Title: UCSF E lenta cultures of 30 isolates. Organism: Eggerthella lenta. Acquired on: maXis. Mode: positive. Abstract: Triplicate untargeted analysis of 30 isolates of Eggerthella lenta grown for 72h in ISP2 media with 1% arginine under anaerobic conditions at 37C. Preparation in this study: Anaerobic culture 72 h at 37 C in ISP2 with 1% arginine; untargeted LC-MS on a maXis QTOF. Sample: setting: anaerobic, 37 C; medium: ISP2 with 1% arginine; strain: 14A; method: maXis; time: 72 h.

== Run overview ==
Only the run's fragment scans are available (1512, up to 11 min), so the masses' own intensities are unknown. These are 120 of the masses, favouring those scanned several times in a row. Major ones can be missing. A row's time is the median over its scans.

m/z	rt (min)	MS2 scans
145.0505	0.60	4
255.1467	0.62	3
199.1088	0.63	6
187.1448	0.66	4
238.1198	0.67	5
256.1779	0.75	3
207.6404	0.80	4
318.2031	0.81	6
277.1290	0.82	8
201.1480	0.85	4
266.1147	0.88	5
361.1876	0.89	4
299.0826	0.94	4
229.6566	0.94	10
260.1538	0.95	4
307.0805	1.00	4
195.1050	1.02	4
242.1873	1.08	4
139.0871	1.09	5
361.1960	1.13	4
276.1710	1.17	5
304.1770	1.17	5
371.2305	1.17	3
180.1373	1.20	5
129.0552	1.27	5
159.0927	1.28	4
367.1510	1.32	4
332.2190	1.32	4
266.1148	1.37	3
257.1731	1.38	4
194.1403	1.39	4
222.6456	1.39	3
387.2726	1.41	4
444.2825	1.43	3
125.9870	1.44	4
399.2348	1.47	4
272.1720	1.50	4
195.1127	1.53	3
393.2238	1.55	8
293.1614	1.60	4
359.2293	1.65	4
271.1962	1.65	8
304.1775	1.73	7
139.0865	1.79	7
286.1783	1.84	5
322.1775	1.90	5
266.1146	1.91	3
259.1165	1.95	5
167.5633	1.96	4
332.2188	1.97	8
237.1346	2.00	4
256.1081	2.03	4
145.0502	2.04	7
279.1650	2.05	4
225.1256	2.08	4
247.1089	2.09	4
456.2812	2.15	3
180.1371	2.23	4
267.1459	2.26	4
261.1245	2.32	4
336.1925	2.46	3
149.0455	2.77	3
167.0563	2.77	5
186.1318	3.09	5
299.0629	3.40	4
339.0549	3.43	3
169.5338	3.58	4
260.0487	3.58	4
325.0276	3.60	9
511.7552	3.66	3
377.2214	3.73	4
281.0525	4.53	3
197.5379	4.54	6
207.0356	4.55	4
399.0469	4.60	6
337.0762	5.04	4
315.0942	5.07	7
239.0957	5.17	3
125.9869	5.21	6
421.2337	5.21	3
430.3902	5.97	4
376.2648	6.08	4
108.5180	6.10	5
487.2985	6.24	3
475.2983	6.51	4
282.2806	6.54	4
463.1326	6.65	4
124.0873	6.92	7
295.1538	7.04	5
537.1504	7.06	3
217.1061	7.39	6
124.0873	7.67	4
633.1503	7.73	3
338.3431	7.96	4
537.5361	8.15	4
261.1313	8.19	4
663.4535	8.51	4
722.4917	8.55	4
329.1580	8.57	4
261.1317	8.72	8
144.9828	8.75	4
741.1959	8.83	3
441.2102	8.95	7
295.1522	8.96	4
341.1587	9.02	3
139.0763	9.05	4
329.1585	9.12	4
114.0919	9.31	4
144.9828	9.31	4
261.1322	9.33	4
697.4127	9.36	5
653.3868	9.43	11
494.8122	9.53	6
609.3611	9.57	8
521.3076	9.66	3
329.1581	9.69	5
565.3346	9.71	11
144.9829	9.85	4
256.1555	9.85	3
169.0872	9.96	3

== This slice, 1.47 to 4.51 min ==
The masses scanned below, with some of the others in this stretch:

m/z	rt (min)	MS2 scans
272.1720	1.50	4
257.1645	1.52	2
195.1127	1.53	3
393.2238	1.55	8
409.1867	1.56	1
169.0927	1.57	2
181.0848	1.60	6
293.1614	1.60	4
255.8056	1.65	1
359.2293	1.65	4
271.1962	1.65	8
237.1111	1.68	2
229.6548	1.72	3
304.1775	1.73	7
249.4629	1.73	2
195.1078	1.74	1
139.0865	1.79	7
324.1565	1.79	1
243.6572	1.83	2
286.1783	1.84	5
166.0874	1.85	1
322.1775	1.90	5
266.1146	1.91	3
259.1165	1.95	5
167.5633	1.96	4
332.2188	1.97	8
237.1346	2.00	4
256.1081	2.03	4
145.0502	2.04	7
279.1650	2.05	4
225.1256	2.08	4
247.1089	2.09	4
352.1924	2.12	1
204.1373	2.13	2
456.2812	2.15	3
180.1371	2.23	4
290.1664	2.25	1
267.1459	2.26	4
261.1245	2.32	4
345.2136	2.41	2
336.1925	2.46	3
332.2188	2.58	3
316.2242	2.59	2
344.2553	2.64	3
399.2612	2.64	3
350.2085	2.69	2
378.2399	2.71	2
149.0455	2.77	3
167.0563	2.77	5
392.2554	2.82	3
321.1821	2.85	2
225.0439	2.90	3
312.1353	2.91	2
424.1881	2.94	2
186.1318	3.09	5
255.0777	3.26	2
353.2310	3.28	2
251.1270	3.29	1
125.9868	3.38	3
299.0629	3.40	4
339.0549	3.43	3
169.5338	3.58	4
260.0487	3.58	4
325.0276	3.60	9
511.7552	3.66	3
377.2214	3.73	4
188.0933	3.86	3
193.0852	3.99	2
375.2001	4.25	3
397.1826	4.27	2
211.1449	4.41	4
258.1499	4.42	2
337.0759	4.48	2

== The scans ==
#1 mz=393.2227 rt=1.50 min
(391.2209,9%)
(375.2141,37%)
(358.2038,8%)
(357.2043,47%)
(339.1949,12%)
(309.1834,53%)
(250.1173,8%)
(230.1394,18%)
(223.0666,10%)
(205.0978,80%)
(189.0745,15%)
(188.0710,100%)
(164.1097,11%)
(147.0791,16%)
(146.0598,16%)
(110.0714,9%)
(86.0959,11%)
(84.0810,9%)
Tentative composition C17H33N2O8+. A better scan would help confirm this.
Peak formulas, by exact mass:
  84.0810 C5H10N+
  86.0959 C5H12N+
  146.0598 C9H8NO+
  188.0710 C11H10NO2+
  205.0978 C11H13N2O2+
  230.1394 C11H20NO4+
  309.1834 C16H25N2O4+
  357.2043 C17H29N2O6+ (2 H2O lost)
  375.2141 C17H31N2O7+ (H2O lost)

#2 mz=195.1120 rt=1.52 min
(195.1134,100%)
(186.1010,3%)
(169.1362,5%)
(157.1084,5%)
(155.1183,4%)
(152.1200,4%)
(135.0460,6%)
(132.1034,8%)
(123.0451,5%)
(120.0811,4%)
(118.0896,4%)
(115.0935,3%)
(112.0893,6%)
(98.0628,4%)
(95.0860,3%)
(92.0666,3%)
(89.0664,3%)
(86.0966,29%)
C10H15N2O2+; most likely C10H14N2O2 as [M+H]+. No structure assigned. A better scan would help confirm this.
Peak formulas, by exact mass:
  86.0966 C5H12N+
  95.0860 C7H11+
  120.0811 C8H10N+ (C2H5NO2 lost)
  123.0451 C7H7O2+ (C3H8N2 lost)
  195.1134 C10H15N2O2+ precursor

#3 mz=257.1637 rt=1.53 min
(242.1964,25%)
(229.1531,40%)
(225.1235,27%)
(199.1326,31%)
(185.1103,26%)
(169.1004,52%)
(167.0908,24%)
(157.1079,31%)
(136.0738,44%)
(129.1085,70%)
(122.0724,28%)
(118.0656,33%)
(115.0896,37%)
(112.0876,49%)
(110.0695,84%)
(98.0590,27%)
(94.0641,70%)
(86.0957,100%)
Fragments with one fitting formula: 118.0656 C8H8N+, 86.0957 C5H12N+.

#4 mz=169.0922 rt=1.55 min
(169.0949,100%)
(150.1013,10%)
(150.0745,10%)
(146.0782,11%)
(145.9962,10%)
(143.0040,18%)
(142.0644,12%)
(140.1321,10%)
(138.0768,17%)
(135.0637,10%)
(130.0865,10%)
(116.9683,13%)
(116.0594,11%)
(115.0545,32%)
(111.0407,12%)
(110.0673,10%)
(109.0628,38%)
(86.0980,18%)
No confident match or formula.

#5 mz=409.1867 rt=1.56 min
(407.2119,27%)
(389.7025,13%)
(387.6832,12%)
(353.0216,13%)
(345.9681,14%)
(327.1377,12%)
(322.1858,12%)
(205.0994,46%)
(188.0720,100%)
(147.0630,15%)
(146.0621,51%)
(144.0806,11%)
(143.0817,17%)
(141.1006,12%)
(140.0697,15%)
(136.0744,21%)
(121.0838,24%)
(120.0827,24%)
Tentative composition C22H25N4O4+. Another ion of the same compound would help confirm this.

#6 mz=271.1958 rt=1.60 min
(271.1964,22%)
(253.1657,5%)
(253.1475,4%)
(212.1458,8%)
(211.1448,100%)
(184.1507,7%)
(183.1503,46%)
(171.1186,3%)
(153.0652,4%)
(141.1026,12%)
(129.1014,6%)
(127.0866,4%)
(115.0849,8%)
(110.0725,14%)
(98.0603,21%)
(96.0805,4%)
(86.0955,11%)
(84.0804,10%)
Tentative composition C12H24N5O2+. What was isolated is the M+1 isotope of that ion.

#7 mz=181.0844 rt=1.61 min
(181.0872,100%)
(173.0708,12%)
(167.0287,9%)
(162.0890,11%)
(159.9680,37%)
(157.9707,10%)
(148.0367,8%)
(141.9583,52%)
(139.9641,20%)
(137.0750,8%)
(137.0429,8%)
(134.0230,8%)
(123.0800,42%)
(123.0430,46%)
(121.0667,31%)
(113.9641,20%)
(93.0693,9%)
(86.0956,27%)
Fragments with one fitting formula: 93.0693 C7H9+.

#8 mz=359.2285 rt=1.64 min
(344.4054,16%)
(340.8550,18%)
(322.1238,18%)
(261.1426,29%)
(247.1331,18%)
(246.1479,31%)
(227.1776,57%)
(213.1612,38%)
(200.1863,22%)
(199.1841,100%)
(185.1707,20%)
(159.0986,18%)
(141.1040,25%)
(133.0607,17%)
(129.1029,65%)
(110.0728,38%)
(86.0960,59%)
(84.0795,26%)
The ion is C16H31N4O5+. A better scan would help confirm this.

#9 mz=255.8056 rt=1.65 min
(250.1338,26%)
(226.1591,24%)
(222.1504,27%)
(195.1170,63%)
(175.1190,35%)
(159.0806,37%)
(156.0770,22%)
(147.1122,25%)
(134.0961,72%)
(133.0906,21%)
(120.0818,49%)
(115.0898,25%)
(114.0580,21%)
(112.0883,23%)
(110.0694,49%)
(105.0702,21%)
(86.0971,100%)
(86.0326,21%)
Unassigned.

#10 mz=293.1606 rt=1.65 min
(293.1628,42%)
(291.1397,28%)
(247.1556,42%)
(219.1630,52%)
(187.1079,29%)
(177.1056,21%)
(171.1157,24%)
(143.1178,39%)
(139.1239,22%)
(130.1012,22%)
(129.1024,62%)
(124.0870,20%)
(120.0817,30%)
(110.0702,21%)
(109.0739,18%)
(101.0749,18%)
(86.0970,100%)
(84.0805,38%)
Precursor loses CH2O2 to 247.1556. Fragments with one fitting formula: 139.1239 C8H15N2+, 120.0817 C8H10N+, 86.0970 C5H12N+, 84.0805 C5H10N+. Formula candidates: C14H21N4O3+, score 0.10.

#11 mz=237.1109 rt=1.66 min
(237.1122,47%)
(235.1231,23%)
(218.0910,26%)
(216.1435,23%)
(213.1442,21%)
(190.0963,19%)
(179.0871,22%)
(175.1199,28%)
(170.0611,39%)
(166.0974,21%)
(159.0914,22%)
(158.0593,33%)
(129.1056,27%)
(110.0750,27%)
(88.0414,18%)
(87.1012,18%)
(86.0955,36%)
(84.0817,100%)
Fragments with one fitting formula: 166.0974 C8H12N3O+, 159.0914 C10H11N2+, 84.0817 C5H10N+.

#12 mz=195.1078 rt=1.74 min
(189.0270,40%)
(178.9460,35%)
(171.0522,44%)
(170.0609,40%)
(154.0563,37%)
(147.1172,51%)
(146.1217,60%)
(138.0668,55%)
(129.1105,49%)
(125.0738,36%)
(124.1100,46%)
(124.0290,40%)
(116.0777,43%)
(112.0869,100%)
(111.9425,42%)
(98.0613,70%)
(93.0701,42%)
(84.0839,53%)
Fragments with one fitting formula: 147.1172 C11H15+.

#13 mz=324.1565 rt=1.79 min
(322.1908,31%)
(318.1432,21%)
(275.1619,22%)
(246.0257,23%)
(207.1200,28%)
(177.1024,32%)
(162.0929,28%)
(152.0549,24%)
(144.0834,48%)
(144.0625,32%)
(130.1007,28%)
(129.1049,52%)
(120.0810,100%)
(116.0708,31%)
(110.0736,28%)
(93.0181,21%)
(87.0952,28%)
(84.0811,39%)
Fragments with one fitting formula: 120.0810 C8H10N+, 116.0708 C5H10NO2+, 84.0811 C5H10N+.

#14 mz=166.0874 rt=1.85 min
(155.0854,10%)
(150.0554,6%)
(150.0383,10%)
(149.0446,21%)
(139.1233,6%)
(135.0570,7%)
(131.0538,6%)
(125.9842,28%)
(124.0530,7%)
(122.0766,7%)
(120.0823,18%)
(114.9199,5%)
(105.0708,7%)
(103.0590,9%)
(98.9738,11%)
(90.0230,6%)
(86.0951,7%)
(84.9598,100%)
Precursor loses CH2O2 to 120.0823. Fragments with one fitting formula: 105.0708 C8H9+.

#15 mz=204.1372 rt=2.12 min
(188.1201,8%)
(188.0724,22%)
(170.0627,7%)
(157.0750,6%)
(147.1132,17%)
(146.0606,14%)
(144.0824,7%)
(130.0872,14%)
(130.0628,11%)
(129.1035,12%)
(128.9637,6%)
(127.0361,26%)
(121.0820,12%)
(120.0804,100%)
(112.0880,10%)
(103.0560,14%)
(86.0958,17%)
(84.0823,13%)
Fragments with one fitting formula: 130.0872 C6H12NO2+, 129.1035 C6H13N2O+, 120.0804 C8H10N+, 86.0958 C5H12N+.

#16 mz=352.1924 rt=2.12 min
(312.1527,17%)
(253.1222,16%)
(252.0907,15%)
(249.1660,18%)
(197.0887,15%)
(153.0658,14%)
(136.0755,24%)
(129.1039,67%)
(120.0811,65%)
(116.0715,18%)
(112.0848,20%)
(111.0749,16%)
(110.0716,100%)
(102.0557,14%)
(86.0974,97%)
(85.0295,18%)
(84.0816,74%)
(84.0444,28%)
Fragments with one fitting formula: 120.0811 C8H10N+, 116.0715 C5H10NO2+, 102.0557 C4H8NO2+, 86.0974 C5H12N+, 85.0295 C4H5O2+, 84.0816 C5H10N+, 84.0444 C4H6NO+.

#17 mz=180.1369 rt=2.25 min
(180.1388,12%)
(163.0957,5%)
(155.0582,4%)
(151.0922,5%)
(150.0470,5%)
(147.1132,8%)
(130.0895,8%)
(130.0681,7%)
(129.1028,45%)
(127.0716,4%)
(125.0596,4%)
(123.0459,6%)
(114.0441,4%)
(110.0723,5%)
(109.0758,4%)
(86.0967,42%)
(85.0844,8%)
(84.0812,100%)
Fragments with one fitting formula: 86.0967 C5H12N+, 84.0812 C5H10N+.

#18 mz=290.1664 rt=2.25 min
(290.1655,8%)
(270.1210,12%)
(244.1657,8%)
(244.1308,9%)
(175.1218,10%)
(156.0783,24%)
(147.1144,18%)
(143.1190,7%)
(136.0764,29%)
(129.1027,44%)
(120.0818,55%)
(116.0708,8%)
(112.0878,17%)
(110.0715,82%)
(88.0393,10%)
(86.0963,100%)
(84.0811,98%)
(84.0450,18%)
Formula candidates: C16H21FN3O+, score 0.88. If right, neutral C16H20FN3O, [M+H]+. Assuming C16H21FN3O+: fragment formulas: 143.1190 C7H15N2O+, 136.0764 C8H10NO+, 129.1027 C6H13N2O+, 112.0878 C5H10N3+, 110.0715 C5H8N3+, 86.0963 C5H12N+, 84.0811 C5H10N+, 84.0450 C4H6NO+.

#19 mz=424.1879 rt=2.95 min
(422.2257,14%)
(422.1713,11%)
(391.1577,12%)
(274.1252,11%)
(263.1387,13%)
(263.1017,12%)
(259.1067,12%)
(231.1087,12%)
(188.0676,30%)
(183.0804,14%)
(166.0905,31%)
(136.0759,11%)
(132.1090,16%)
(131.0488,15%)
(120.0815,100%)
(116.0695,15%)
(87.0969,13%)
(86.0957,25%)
C23H26N3O5+; most likely C23H25N3O5 as [M+H]+. No structure assigned.
Peak formulas, by exact mass:
  86.0957 C5H12N+
  120.0815 C8H10N+
  131.0488 C9H7O+
  136.0759 C8H10NO+
  183.0804 C13H11O+
  188.0676 C6H10N3O4+
  259.1067 C14H15N2O3+
  263.1017 C13H15N2O4+
  263.1387 C14H19N2O3+

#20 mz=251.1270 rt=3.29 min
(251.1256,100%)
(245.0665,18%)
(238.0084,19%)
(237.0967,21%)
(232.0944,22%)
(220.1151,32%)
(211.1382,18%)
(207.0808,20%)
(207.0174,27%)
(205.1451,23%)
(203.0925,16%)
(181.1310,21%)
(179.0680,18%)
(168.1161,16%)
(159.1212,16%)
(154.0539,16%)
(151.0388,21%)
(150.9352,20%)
Tentative composition C12H20NaO4+. A better scan would help confirm this. Some main peaks are unassigned, so the spectrum may be mixed.

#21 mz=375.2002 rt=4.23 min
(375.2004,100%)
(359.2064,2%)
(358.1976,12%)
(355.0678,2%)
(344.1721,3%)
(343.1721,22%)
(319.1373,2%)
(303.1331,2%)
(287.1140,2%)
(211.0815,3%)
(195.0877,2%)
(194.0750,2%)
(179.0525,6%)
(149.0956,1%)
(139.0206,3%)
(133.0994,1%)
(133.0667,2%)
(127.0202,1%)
C22H31O3S+; most likely C22H30O3S as [M+H]+. No structure assigned.
Peak formulas, by exact mass:
  139.0206 C7H7OS+
  149.0956 C10H13O+
  179.0525 C10H11OS+
  319.1373 C18H23O3S+ (C4H8 lost)
  343.1721 C21H27O2S+ (CH4O lost)
  358.1976 C22H30O2S+•
  375.2004 C22H31O3S+ precursor
Chance of each structure for C22H30O3S [M+H]+:
  Cc1cc(O)c(C(C)(C)C)cc1S(=O)c1cc(C(C)(C)C)c(O)cc1C 17%
  Cc1cc(S(=O)c2cc(C)c(O)c(C(C)(C)C)c2)cc(C(C)(C)C)c1O 11%
  none of these 72%

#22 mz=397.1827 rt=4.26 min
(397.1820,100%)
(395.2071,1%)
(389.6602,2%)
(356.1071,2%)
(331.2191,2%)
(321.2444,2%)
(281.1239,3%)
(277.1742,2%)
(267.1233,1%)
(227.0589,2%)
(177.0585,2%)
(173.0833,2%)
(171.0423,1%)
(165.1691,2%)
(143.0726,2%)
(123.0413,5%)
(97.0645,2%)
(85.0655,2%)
Appears at about the same time as scan 21, and the two masses fit one molecule, C22H30O3S, as [M+H]+ there and [M+Na]+ here. The ion is then C22H30NaO3S+.

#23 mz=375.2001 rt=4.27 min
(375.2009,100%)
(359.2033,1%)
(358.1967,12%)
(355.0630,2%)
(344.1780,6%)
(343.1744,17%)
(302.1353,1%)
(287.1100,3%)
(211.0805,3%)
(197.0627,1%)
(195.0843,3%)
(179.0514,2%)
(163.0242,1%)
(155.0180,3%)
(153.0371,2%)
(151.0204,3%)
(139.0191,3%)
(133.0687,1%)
Tentative composition C22H31O3S+.
Peak formulas, by exact mass:
  133.0687 C6H13OS+
  153.0371 C8H9OS+
  195.0843 C11H15OS+
  197.0627 C10H13O2S+
  211.0805 C11H15O2S+
  287.1100 C17H19O2S+ (C5H12O lost)
  343.1744 C21H27O2S+ (CH4O lost)
  358.1967 C22H30O2S+•
  375.2009 C22H31O3S+ precursor
Chance of each structure for C22H30O3S [M+H]+:
  Cc1cc(S(=O)c2cc(C)c(O)c(C(C)(C)C)c2)cc(C(C)(C)C)c1O 24%
  Cc1cc(O)c(C(C)(C)C)cc1S(=O)c1cc(C(C)(C)C)c(O)cc1C 23%
  Cc1cc(O)cc(C(C)(C)C)c1S(=O)c1c(C)cc(O)cc1C(C)(C)C 4%
  none of these 49%

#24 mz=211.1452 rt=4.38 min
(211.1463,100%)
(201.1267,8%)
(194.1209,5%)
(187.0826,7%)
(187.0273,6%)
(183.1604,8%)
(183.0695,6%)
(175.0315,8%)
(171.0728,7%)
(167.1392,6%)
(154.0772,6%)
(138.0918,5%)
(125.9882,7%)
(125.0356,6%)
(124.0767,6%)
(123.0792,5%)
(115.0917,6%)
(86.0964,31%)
Fragments with one fitting formula: 124.0767 C7H10NO+, 86.0964 C5H12N+. Formula candidates: C11H19N2O2+, score 0.24.

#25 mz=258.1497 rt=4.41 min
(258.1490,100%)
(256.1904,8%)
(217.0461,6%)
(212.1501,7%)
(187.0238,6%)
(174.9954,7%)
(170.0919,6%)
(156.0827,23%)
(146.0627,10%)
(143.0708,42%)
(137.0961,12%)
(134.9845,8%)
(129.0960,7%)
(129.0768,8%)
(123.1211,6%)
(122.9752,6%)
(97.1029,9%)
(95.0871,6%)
Tentative composition C16H20NO2+.

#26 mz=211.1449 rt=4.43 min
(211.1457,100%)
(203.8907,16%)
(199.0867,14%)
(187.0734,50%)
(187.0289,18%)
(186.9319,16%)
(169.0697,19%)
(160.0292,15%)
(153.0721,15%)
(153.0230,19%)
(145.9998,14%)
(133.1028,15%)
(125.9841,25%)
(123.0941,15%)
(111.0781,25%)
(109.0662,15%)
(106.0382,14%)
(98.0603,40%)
Tentative composition C11H19N2O2+. Some main peaks are unassigned, so the spectrum may be mixed.

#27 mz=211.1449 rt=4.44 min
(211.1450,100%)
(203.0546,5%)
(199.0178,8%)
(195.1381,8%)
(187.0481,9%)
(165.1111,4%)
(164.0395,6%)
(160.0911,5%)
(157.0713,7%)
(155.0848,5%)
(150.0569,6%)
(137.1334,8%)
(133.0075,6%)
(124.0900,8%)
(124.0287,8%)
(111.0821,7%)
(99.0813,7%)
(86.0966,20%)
C11H19N2O2+; most likely C11H18N2O2 as [M+H]+. No structure assigned.

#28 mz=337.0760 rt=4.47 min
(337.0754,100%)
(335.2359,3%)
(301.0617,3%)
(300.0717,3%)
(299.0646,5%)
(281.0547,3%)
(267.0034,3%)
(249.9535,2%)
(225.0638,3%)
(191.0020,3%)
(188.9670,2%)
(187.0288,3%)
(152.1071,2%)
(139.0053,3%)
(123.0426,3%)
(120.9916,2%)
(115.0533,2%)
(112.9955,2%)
Not annotated.

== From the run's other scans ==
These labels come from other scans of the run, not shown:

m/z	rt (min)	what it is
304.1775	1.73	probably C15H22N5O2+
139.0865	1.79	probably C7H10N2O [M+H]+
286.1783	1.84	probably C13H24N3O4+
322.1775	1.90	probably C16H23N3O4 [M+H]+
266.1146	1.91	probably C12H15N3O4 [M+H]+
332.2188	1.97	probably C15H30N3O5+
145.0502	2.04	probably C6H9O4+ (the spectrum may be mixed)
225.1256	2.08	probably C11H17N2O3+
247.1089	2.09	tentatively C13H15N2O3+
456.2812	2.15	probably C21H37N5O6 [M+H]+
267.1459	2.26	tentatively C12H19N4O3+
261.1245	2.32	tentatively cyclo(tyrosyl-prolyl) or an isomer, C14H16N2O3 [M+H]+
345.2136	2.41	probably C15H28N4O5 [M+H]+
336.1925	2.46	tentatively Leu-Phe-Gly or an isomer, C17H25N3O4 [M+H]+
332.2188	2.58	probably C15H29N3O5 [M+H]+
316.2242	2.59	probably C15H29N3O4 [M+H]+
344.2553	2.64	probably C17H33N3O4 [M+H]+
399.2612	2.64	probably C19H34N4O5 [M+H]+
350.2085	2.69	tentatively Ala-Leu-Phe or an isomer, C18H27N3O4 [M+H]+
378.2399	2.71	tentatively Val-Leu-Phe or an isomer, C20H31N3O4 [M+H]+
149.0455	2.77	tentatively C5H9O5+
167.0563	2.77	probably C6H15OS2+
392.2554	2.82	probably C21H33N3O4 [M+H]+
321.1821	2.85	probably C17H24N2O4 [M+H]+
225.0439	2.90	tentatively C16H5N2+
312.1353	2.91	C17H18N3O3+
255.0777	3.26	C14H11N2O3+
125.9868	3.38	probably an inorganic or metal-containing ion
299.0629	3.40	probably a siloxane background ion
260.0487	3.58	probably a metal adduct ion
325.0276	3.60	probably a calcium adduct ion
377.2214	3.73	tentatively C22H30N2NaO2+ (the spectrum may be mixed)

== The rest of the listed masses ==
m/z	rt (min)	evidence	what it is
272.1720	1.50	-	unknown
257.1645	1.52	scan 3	unknown
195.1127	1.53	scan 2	probably C10H14N2O2 [M+H]+
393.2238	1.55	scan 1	tentatively C17H33N2O8+
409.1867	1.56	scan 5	tentatively C22H25N4O4+
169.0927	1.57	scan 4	unknown
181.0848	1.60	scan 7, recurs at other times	unknown (perhaps background, or a peak's tail)
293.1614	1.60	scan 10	unknown
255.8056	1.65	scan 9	unknown
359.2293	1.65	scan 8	probably C16H31N4O5+
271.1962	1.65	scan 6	perhaps an isotope peak of C12H24N5O2+
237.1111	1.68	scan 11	unknown
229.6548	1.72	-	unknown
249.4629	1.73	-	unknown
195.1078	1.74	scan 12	unknown
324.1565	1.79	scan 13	unknown
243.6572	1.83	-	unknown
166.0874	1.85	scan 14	unknown
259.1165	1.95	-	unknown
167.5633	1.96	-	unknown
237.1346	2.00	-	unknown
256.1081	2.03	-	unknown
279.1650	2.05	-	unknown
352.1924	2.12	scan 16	unknown
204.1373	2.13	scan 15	unknown
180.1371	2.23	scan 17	unknown
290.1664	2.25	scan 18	unknown
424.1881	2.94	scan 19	probably C23H25N3O5 [M+H]+
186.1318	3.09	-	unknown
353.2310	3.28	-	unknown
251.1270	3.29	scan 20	tentatively C12H20NaO4+ (the spectrum may be mixed)
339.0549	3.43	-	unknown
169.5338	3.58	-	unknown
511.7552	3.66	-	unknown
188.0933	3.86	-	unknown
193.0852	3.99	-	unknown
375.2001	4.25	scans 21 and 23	probably C22H30O3S [M+H]+
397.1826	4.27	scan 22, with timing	probably [M+Na]+ of the molecule that gives 375.2001 (C22H30O3S)
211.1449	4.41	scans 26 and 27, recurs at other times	probably C11H18N2O2 [M+H]+ (perhaps background, or a peak's tail)
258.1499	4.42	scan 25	tentatively C16H20NO2+
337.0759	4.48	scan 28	unknown

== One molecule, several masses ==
- At 4.25 min, 2 masses probably come from one molecule, C22H30O3S: 375.2001 [M+H]+ and 397.1826 [M+Na]+.